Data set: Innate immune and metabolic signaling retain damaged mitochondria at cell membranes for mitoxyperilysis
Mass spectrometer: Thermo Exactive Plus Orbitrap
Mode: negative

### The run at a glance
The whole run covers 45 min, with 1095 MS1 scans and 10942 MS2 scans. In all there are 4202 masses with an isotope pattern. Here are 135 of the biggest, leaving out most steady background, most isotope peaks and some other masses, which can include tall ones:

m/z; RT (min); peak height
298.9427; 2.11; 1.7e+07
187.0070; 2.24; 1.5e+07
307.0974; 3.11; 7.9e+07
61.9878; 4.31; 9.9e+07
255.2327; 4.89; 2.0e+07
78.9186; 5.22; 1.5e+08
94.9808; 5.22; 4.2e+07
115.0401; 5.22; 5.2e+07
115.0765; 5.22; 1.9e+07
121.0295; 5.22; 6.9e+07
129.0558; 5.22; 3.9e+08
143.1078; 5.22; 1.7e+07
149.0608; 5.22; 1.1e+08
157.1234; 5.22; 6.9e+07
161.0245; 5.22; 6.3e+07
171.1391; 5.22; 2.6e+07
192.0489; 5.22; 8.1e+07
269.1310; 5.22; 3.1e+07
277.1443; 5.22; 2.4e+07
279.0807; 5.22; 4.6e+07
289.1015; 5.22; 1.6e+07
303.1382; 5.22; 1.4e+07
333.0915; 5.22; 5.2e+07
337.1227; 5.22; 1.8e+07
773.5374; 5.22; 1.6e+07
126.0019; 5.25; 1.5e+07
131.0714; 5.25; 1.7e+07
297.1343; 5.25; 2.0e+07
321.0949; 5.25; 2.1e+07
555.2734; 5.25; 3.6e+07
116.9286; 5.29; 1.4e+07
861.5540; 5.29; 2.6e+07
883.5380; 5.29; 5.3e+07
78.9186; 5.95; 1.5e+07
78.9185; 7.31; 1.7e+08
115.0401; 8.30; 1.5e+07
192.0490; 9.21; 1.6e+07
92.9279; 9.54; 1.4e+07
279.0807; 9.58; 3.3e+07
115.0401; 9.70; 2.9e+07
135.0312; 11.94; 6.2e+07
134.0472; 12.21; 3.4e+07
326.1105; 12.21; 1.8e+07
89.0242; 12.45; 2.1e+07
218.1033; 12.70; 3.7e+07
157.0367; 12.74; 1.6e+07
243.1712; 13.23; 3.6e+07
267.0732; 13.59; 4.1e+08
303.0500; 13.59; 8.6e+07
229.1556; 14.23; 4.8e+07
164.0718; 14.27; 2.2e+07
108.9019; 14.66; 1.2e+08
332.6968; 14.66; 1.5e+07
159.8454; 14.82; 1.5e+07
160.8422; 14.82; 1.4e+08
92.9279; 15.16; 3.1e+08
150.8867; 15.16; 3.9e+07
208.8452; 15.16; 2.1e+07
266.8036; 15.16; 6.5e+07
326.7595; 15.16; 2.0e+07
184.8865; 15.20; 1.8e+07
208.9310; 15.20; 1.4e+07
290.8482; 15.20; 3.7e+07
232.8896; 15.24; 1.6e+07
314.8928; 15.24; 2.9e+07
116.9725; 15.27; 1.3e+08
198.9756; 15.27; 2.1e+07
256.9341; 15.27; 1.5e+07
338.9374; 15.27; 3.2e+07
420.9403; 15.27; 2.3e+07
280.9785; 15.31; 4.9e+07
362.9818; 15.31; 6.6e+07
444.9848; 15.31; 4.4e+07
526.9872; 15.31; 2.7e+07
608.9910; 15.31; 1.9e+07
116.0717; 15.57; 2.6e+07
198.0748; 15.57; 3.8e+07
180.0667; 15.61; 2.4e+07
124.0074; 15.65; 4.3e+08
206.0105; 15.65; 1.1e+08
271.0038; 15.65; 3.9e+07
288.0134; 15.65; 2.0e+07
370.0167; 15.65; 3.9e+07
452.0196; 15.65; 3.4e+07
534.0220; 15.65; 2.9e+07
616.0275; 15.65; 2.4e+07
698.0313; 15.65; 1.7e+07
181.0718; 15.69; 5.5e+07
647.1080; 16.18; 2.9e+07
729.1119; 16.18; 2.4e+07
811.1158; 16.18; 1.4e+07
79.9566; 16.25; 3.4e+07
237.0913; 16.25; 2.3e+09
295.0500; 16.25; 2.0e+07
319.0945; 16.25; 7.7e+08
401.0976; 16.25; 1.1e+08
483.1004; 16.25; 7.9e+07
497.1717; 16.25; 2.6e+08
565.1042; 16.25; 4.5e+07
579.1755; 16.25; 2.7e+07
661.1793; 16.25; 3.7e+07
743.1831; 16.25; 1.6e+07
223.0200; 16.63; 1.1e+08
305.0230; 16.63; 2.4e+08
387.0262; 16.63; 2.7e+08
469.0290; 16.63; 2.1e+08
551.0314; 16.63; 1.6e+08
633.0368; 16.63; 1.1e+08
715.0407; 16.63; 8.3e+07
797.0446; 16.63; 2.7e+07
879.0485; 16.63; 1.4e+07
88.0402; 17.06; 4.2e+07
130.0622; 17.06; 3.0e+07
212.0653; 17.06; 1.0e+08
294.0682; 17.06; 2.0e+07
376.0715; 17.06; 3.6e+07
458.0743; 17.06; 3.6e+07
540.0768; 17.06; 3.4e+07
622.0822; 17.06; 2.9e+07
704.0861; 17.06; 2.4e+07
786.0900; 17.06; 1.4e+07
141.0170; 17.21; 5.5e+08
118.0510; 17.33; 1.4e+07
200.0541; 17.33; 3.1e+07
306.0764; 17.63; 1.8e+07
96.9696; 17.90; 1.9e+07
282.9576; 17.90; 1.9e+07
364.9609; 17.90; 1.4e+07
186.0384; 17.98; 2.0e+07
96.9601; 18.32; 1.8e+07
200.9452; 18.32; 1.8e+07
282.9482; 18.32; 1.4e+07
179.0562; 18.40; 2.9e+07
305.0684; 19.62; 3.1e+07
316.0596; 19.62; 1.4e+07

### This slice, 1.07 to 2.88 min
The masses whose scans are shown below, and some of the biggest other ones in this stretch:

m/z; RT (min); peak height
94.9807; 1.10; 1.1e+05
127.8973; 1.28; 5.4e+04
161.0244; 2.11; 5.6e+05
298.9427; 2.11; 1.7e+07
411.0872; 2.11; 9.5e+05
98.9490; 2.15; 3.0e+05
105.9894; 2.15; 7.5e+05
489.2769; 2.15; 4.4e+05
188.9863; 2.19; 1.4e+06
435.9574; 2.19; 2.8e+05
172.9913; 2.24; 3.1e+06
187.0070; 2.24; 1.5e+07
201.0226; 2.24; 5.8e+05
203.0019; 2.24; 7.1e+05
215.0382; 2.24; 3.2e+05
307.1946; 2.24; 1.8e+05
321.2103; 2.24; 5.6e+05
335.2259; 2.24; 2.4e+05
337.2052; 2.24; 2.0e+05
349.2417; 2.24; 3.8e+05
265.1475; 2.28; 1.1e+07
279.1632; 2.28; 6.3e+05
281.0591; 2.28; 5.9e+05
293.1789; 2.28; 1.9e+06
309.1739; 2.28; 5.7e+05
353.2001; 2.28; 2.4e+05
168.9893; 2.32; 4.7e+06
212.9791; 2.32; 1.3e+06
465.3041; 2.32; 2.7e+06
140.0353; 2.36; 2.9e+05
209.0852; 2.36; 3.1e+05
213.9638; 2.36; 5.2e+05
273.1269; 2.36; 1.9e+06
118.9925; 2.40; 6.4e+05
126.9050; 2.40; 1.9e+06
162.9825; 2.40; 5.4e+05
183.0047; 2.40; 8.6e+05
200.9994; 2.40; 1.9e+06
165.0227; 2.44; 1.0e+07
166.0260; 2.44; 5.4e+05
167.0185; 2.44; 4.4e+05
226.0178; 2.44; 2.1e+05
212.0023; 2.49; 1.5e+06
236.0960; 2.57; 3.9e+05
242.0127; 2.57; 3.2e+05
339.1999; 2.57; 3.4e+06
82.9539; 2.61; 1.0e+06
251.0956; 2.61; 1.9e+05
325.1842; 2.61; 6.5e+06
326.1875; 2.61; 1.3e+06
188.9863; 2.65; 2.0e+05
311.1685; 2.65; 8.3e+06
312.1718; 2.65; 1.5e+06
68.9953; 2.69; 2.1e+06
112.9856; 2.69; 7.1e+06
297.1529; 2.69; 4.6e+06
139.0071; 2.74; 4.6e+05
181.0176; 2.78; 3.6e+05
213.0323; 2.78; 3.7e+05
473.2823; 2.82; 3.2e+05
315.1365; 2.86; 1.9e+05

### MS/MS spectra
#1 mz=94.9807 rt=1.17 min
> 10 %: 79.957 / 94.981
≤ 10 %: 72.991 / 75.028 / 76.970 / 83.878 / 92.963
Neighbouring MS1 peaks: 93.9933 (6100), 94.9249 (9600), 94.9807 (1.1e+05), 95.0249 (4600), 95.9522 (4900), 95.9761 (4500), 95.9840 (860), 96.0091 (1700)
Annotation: Likely formula CH4O3S ([M-H]-, ion CH3O3S-). (p = 0.95).
Candidates for CH4O3S [M-H]-, with the chance of each:
Methanesulfonic acid, CS(=O)(=O)O, p=0.50
methanesulfinoperoxoic acid, CS(=O)OO, p=0.13
C=S(=O)(O)O, p=0.03
not listed, p=0.34
Assigned peaks:
76.970 = CHO2S- (loss of H2O)
94.981 = CH3O3S- precursor

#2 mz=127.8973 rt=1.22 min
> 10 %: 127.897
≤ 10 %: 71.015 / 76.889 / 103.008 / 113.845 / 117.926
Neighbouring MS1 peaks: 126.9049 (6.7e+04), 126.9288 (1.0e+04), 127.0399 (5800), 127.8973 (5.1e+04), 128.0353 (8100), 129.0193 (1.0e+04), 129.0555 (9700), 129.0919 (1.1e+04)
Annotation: Likely inorganic or metal-containing ion. (p = 0.65)

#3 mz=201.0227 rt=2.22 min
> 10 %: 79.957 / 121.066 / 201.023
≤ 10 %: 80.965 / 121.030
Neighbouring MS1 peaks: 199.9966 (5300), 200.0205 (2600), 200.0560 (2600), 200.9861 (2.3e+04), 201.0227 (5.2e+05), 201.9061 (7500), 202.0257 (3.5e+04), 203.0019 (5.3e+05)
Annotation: Likely formula C8H10O4S ([M-H]-, ion C8H9O4S-). (p = 0.88). Likely class: Organic sulfuric acids and derivatives.
Candidates for C8H10O4S [M-H]-, with the chance of each:
4-ethylphenyl hydrogen sulfate, CCc1ccc(OS(=O)(=O)O)cc1, p=0.20
3-ethylphenyl sulfate, CCc1cccc(OS(=O)(=O)O)c1, p=0.05
2,5-dimethylphenyl hydrogen sulfate, Cc1ccc(C)c(OS(=O)(=O)O)c1, p=0.03
not listed, p=0.72
Assigned peaks:
80.965 = HO3S- (loss of C8H8O)
121.030 = C7H5O2- (loss of CH4O2S)
121.066 = C8H9O- (loss of SO3)
201.023 = C8H9O4S- precursor

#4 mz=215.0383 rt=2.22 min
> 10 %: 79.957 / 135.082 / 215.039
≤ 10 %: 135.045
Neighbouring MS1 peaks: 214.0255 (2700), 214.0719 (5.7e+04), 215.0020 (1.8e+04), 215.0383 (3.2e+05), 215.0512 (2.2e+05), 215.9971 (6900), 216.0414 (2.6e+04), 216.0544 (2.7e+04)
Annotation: Likely formula C9H12O4S ([M-H]-, ion C9H11O4S-). (p = 1.00). Likely class: Organic sulfuric acids and derivatives.
Candidates for C9H12O4S [M-H]-, with the chance of each:
4-isopropylphenyl sulfate, CC(C)c1ccc(OS(=O)(=O)O)cc1, p=0.13
CC(C)c1cccc(OS(=O)(=O)O)c1 (in silico), p=0.07
not listed, p=0.80
Assigned peaks:
135.045 = C8H7O2- (loss of CH4O2S)
135.082 = C9H11O- (loss of SO3)
215.039 = C9H11O4S- precursor

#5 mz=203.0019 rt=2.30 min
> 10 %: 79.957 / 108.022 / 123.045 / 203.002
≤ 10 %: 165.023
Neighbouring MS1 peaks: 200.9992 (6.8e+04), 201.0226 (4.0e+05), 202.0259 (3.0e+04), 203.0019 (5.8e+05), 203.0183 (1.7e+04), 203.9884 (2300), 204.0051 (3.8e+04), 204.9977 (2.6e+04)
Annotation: Likely formula C7H8O5S ([M-H]-, ion C7H7O5S-). (p = 0.99). Likely class: Organic sulfuric acids and derivatives.
Candidates for C7H8O5S [M-H]-, with the chance of each:
[3-(hydroxymethyl)phenyl] hydrogen sulfate, O=S(=O)(O)Oc1cccc(CO)c1 (in silico), p=0.07
O=S(=O)(O)Oc1ccccc1CO (in silico), p=0.06
[4-(hydroxymethyl)phenyl] hydrogen sulfate, O=S(=O)(O)Oc1ccc(CO)cc1 (in silico), p=0.03
not listed, p=0.84
Assigned peaks:
108.022 = C6H4O2-•
123.045 = C7H7O2- (loss of SO3)
203.002 = C7H7O5S- precursor

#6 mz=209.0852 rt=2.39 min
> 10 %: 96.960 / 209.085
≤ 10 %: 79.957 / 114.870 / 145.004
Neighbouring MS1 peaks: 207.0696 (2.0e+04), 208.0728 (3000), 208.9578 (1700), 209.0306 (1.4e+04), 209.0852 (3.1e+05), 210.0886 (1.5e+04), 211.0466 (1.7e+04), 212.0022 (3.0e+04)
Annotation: Likely formula C8H18O4S ([M-H]-, ion C8H17O4S-). (p = 0.92). Likely class: Organic sulfuric acids and derivatives.
Candidates for C8H18O4S [M-H]-, with the chance of each:
2-Ethylhexyl sulfate, CCCCC(CC)COS(=O)(=O)O, p=0.34
2-methylheptyl hydrogen sulfate, CCCCCC(C)COS(=O)(=O)O, p=0.14
Octyl sulfate, CCCCCCCCOS(=O)(=O)O, p=0.08
2-propylpentyl hydrogen sulfate, CCCC(CCC)COS(=O)(=O)O, p=0.05
4-ethylhexyl hydrogen sulfate, CCC(CC)CCCOS(=O)(=O)O, p=0.03
not listed, p=0.36
Assigned peaks:
96.960 = HO4S- (loss of C8H16)
209.085 = C8H17O4S- precursor

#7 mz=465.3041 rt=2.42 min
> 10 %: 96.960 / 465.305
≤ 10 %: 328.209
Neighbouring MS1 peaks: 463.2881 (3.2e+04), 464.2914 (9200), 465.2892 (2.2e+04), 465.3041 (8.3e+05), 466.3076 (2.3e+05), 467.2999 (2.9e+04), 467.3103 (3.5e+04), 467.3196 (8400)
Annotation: [M-H]- of C27H46O4S; probably cholesterol sulfate, CC(C)CCCC(C)C1CCC2C3CC=C4CC(OS(=O)(=O)O)CCC4(C)C3CCC12C or a near isomer. (p = 0.81). Likely class: Steroids and steroid derivatives.
Candidates for C27H46O4S [M-H]-, with the chance of each:
cholesterol sulfate, CC(C)CCCC(C)C1CCC2C3CC=C4CC(OS(=O)(=O)O)CCC4(C)C3CCC12C, p=0.41
CC(CCC(C)(C)C)C1CCC2C3CC=C4CC(OS(=O)(=O)O)CCC4(C)C3CCC12C, p=0.11
CC(C)CCCC(C)C1CC2C3CC=C4CC(OS(=O)(=O)O)CCC4(C)C3CCC2(C)C1, p=0.08
5a-cholest-7-en-3b-ol sulfate, CC(C)CCCC(C)C1CCC2C3=CCC4CC(OS(=O)(=O)O)CCC4(C)C3CCC21C, p=0.04
CCCCCCCCC1CCC2C3CC=C4CC(OS(=O)(=O)O)CCC4(C)C3CCC12C, p=0.04
not listed, p=0.32
Assigned peaks:
96.960 = HO4S-
465.305 = C27H45O4S- precursor

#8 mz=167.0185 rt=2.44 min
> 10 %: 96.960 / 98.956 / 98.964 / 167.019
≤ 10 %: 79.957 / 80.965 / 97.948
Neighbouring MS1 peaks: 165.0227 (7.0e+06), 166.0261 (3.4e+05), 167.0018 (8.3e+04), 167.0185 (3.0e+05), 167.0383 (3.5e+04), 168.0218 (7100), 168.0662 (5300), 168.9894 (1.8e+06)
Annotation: Likely inorganic or metal-containing ion. (p = 0.80)

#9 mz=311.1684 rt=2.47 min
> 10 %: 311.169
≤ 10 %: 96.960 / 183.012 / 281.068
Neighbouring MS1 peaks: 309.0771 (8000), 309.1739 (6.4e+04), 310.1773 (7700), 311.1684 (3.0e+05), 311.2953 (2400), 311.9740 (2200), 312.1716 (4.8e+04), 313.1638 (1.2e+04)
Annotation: Likely formula C17H28O3S ([M-H]-, ion C17H27O3S-). (p = 0.75).
Assigned peaks:
183.012 = C8H7O3S- (loss of C9H20)
311.169 = C17H27O3S- precursor

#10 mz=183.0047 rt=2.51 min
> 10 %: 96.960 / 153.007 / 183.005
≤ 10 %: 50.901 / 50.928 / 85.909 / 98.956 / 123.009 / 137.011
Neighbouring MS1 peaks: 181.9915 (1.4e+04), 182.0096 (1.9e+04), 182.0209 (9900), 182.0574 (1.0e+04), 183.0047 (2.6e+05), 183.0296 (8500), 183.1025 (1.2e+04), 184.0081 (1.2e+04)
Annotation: Likely formula C6H4N2O5 ([M-H]-, ion C6H3N2O5-).

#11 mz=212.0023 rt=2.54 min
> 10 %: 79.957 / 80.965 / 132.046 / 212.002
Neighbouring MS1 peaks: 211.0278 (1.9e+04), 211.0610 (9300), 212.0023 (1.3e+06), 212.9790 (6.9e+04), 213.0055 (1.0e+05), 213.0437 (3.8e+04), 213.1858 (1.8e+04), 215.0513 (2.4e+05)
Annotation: [M-H]- of C8H7NO4S; best candidate, uncertain: Indoxyl sulfate, O=S(=O)(O)Oc1c[nH]c2ccccc12. (p = 0.65). Likely class: Organic sulfuric acids and derivatives.
Candidates for C8H7NO4S [M-H]-, with the chance of each:
Indoxyl sulfate, O=S(=O)(O)Oc1c[nH]c2ccccc12, p=0.65
O=S(=O)(O)Oc1ccc2[nH]ccc2c1 (in silico), p=0.03
not listed, p=0.32
Assigned peaks:
80.965 = HO3S- (loss of C8H5NO)
132.046 = C8H6NO- (loss of SO3)
212.002 = C8H6NO4S- precursor

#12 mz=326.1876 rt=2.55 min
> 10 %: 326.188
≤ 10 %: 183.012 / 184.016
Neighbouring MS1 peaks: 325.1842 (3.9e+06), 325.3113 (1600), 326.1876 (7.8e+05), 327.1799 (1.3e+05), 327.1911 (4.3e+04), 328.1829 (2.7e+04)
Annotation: Likely formula C18H30O3S ([M-H]-, ion C18H29O3S-). (p = 0.93) Likely class: Benzene and substituted derivatives. The selected precursor is its M+1 isotope peak.

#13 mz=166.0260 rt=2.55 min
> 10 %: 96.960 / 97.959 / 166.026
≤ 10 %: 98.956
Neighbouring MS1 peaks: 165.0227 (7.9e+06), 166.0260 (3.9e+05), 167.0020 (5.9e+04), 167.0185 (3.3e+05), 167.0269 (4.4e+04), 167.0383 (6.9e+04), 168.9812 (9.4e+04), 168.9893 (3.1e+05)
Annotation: Likely formula C5H10O4S ([M-H]-, ion C5H9O4S-). (p = 0.93) Likely class: Organic sulfuric acids and derivatives. The selected precursor is its M+1 isotope peak.

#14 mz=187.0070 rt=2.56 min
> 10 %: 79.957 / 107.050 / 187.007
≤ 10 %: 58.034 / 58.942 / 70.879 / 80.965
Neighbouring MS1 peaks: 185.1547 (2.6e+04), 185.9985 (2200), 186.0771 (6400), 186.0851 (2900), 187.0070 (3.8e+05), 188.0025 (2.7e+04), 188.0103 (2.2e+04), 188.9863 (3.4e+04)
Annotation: Likely p-Cresol sulfate, Cc1ccc(OS(=O)(=O)O)cc1 (C7H8O4S, [M-H]-). (p = 0.74). Likely class: Organic sulfuric acids and derivatives.
Candidates for C7H8O4S [M-H]-, with the chance of each:
p-Cresol sulfate, Cc1ccc(OS(=O)(=O)O)cc1, p=0.74
o-cresol sulfate, Cc1ccccc1OS(=O)(=O)O, p=0.05
not listed, p=0.21
Assigned peaks:
80.965 = HO3S- (loss of C7H6O)
107.050 = C7H7O- (loss of SO3)
187.007 = C7H7O4S- precursor

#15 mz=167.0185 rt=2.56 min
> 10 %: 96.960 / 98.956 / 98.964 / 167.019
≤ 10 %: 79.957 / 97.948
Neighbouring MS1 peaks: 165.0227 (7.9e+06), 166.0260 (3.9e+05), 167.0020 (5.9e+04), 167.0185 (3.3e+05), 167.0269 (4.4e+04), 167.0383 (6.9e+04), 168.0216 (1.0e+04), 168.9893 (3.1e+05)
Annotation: Likely inorganic or metal-containing ion. (p = 0.80)

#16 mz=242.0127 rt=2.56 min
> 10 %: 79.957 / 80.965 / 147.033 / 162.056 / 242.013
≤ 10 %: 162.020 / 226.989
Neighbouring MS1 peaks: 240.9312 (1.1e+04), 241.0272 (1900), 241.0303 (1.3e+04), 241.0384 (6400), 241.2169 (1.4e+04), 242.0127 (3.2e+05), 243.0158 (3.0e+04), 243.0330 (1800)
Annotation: Likely formula C9H9NO5S ([M-H]-, ion C9H8NO5S-). (p = 0.99). Likely class: Organic sulfuric acids and derivatives.
Candidates for C9H9NO5S [M-H]-, with the chance of each:
(6-methoxy-1H-indol-5-yl) hydrogen sulfate, COc1cc2[nH]ccc2cc1OS(=O)(=O)O, p=0.19
Cn1ccc2cc(OS(=O)(=O)O)c(O)cc21 (in silico), p=0.07
not listed, p=0.74
Assigned peaks:
80.965 = HO3S- (loss of C9H7NO2)
147.033 = C8H5NO2-•
162.056 = C9H8NO2- (loss of SO3)
242.013 = C9H8NO5S- precursor

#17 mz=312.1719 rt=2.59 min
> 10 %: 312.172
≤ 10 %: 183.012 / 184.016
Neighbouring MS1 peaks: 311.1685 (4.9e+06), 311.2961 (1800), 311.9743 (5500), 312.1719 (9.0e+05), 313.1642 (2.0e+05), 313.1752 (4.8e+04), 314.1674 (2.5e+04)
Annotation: The ion is C17H27O3S-. The selected precursor is its M+1 isotope peak.

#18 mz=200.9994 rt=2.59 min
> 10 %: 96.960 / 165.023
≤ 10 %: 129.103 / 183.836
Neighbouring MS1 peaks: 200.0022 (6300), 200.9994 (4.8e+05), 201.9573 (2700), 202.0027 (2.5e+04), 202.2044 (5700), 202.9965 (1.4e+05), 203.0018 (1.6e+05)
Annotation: Likely formula C5H10O4S ([M+Cl]-, ion C5H10ClO4S-). (p = 0.91). Likely class: Organic sulfuric acids and derivatives. This ion alone may not settle the call.
Assigned peaks:
96.960 = HO4S- (loss of C5H9Cl)
165.023 = C5H9O4S- (loss of HCl)

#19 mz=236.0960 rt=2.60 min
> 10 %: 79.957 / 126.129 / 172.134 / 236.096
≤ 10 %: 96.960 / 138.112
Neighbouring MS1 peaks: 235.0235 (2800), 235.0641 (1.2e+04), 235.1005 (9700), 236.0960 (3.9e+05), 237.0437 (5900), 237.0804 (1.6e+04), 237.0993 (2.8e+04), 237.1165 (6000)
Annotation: Likely formula C9H19NO4S ([M-H]-, ion C9H18NO4S-). (p = 0.99).
Candidates for C9H19NO4S [M-H]-, with the chance of each:
(dibutylamino)-oxomethanesulfonic acid, CCCCN(CCCC)C(=O)S(=O)(=O)O, p=0.11
not listed, p=0.89
Assigned peaks:
126.129 = C8H16N- (loss of CH2O4S)
172.134 = C9H18NO2- (loss of O2S)
236.096 = C9H18NO4S- precursor

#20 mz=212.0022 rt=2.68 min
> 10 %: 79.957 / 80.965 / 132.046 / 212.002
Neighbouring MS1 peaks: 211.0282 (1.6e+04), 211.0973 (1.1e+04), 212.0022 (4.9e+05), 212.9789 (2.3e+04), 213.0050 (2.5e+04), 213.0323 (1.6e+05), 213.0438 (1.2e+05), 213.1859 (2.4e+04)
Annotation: [M-H]- of C8H7NO4S; best candidate, uncertain: Indoxyl sulfate, O=S(=O)(O)Oc1c[nH]c2ccccc12. (p = 0.65). Likely class: Organic sulfuric acids and derivatives.
Candidates for C8H7NO4S [M-H]-, with the chance of each:
Indoxyl sulfate, O=S(=O)(O)Oc1c[nH]c2ccccc12, p=0.65
O=S(=O)(O)Oc1ccc2[nH]ccc2c1 (in silico), p=0.03
not listed, p=0.32
Assigned peaks:
80.965 = HO3S- (loss of C8H5NO)
132.046 = C8H6NO- (loss of SO3)
212.002 = C8H6NO4S- precursor

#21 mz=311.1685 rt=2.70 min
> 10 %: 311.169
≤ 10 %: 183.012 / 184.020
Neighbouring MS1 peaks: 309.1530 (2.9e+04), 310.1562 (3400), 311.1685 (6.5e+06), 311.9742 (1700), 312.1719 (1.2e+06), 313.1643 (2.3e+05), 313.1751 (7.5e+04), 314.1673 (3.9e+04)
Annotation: Likely formula C17H28O3S ([M-H]-, ion C17H27O3S-). (p = 0.99). Likely class: Benzene and substituted derivatives.
Candidates for C17H28O3S [M-H]-, with the chance of each:
4-undecan-2-ylbenzenesulfonic acid, CCCCCCCCCC(C)c1ccc(S(=O)(=O)O)cc1, p=0.14
4-undecan-3-ylbenzenesulfonic acid, CCCCCCCCC(CC)c1ccc(S(=O)(=O)O)cc1, p=0.05
C11-LAS, CCCCCCC(CCCC)c1ccc(S(=O)(=O)O)cc1, p=0.04
not listed, p=0.77
Assigned peaks:
183.012 = C8H7O3S- (loss of C9H20)
184.020 = C8H8O3S-•
311.169 = C17H27O3S- precursor

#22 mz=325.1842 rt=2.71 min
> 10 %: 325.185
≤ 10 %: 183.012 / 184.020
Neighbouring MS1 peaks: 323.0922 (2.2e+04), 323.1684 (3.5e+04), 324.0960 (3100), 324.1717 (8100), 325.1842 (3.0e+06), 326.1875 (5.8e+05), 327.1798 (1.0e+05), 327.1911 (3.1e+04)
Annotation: [M-H]- of C18H30O3S; a weak lead is 4-dodecan-2-ylbenzenesulfonic acid, CCCCCCCCCCC(C)c1ccc(S(=O)(=O)O)cc1 or something close to it. (p = 0.52). Likely class: Benzene and substituted derivatives.
Candidates for C18H30O3S [M-H]-, with the chance of each:
4-dodecan-2-ylbenzenesulfonic acid, CCCCCCCCCCC(C)c1ccc(S(=O)(=O)O)cc1, p=0.38
4-dodecan-3-ylbenzenesulfonic acid, CCCCCCCCCC(CC)c1ccc(S(=O)(=O)O)cc1, p=0.10
not listed, p=0.52
Assigned peaks:
183.012 = C8H7O3S- (loss of C10H22)
184.020 = C8H8O3S-•
325.185 = C18H29O3S- precursor

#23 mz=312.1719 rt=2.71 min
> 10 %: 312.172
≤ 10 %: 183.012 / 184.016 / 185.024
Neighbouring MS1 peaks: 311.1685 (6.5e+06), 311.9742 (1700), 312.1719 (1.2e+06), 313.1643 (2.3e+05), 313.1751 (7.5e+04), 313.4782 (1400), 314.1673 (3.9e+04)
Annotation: The ion is C17H27O3S-. The selected precursor is its M+1 isotope peak.

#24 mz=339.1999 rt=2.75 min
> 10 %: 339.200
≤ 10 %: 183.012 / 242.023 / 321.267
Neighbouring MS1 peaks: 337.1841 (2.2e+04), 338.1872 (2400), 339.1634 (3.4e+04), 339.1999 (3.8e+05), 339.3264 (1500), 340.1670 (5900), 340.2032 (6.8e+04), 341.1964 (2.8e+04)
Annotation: Ion formula probably C19H31O3S-. (p = 0.53).
Candidates for C19H32O3S [M-H]-, with the chance of each:
4-tridecan-3-ylbenzenesulfonic acid, CCCCCCCCCCC(CC)c1ccc(S(=O)(=O)O)cc1, p=0.12
4-(5-methyldodecan-3-yl)benzenesulfonic acid, CCCCCCCC(C)CC(CC)c1ccc(S(=O)(=O)O)cc1, p=0.03
not listed, p=0.85
Assigned peaks:
183.012 = C8H7O3S- (loss of C11H24)
339.200 = C19H31O3S- precursor

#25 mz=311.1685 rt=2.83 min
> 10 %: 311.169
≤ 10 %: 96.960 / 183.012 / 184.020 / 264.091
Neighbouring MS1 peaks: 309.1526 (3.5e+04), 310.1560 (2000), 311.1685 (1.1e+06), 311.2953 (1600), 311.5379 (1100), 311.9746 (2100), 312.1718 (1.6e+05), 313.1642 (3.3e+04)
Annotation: Ion formula probably C17H27O3S-. (p = 0.68).
Candidates for C17H28O3S [M-H]-, with the chance of each:
4-undecylbenzenesulfonic acid, CCCCCCCCCCCc1ccc(S(=O)(=O)O)cc1, p=0.27
4-undecan-3-ylbenzenesulfonic acid, CCCCCCCCC(CC)c1ccc(S(=O)(=O)O)cc1, p=0.08
4-undecan-2-ylbenzenesulfonic acid, CCCCCCCCCC(C)c1ccc(S(=O)(=O)O)cc1, p=0.06
C11-LAS, CCCCCCC(CCCC)c1ccc(S(=O)(=O)O)cc1, p=0.03
not listed, p=0.56
Assigned peaks:
183.012 = C8H7O3S- (loss of C9H20)
184.020 = C8H8O3S-•
311.169 = C17H27O3S- precursor

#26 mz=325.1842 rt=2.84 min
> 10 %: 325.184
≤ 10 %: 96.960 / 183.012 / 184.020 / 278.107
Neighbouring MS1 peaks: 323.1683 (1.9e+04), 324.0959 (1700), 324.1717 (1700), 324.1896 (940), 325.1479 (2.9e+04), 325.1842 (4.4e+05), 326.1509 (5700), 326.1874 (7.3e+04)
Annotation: [M-H]- of C18H30O3S; a weak lead is Dodecylbenzenesulfonic acid, CCCCCCCCCCCCc1ccc(S(=O)(=O)O)cc1 or something close to it. (p = 0.52). Likely class: Benzene and substituted derivatives.
Candidates for C18H30O3S [M-H]-, with the chance of each:
Dodecylbenzenesulfonic acid, CCCCCCCCCCCCc1ccc(S(=O)(=O)O)cc1, p=0.48
4-dodecan-3-ylbenzenesulfonic acid, CCCCCCCCCC(CC)c1ccc(S(=O)(=O)O)cc1, p=0.11
not listed, p=0.41
Assigned peaks:
183.012 = C8H7O3S- (loss of C10H22)
184.020 = C8H8O3S-•
325.184 = C18H29O3S- precursor

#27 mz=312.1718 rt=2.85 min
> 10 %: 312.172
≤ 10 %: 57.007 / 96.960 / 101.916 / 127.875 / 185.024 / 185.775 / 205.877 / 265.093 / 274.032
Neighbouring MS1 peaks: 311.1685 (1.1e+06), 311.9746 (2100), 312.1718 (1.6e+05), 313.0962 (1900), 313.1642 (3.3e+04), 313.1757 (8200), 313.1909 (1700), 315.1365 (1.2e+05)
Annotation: Ion formula probably C17H27O3S-. The selected precursor is its M+1 isotope peak.

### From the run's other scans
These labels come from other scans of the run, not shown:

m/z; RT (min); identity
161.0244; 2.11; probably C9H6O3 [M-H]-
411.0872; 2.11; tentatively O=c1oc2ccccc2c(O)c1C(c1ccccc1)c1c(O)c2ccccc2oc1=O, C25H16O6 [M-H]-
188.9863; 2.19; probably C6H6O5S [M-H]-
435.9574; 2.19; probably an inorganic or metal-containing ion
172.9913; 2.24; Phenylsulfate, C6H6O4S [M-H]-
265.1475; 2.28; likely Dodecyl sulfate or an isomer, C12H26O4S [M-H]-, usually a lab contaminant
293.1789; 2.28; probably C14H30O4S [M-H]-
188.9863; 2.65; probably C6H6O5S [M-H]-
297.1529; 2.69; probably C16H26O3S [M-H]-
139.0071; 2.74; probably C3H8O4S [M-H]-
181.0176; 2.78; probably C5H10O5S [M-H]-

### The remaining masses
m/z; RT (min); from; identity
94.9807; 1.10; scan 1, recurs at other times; probably CH4O3S [M-H]- (perhaps background, or a peak's tail)
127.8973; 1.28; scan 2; probably an inorganic or metal-containing ion
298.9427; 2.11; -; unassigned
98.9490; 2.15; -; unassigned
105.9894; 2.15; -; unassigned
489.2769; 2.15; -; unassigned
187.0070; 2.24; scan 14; likely p-Cresol sulfate, C7H8O4S [M-H]-
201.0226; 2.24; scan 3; probably C8H10O4S [M-H]-
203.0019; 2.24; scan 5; probably C7H8O5S [M-H]-
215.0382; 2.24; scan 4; probably C9H12O4S [M-H]-
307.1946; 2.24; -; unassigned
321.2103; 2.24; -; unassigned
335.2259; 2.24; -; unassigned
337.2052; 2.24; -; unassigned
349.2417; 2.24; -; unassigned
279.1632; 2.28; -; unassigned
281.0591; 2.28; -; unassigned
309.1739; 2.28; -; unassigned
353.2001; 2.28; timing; probably [M+CH3COO]- of the molecule that gives 293.1789 (C14H30O4S)
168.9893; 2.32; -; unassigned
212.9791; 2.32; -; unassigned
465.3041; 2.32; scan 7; likely cholesterol sulfate or an isomer, C27H46O4S [M-H]-
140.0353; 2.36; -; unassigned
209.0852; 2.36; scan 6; probably C8H18O4S [M-H]-
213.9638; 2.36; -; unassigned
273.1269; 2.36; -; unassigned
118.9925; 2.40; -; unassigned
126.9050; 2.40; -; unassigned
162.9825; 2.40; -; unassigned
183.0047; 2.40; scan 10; probably C6H4N2O5 [M-H]-
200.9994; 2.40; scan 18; probably C5H10O4S [M+Cl]-
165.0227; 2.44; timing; probably [M-H]- of the molecule that gives 200.9994 (C5H10O4S)
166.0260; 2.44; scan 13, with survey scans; probably an isotope peak of 165.0227
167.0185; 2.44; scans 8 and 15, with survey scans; probably an isotope peak of 165.0227
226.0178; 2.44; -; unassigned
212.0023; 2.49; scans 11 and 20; tentatively Indoxyl sulfate, C8H7NO4S [M-H]-
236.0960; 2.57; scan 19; probably C9H19NO4S [M-H]-
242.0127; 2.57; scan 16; probably C9H9NO5S [M-H]-
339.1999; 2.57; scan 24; tentatively C19H31O3S-
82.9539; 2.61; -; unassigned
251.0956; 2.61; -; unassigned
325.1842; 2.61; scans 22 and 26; tentatively 4-dodecan-2-ylbenzenesulfonic acid or an isomer, C18H30O3S [M-H]-, usually a lab contaminant
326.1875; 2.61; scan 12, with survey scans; probably an isotope peak of 325.1842
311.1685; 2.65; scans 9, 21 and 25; probably C17H28O3S [M-H]-
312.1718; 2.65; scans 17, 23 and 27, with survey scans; probably an isotope peak of 311.1685
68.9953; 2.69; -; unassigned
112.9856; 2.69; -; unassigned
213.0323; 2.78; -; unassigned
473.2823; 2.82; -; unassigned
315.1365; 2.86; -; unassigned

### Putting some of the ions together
- At 2.28 min, 2 masses probably come from one molecule, C14H30O4S: 293.1789 [M-H]- and 353.2001 [M+CH3COO]-.
- At 2.40 min, 2 masses probably come from one molecule, C5H10O4S: 200.9994 [M+Cl]- and 165.0227 [M-H]-.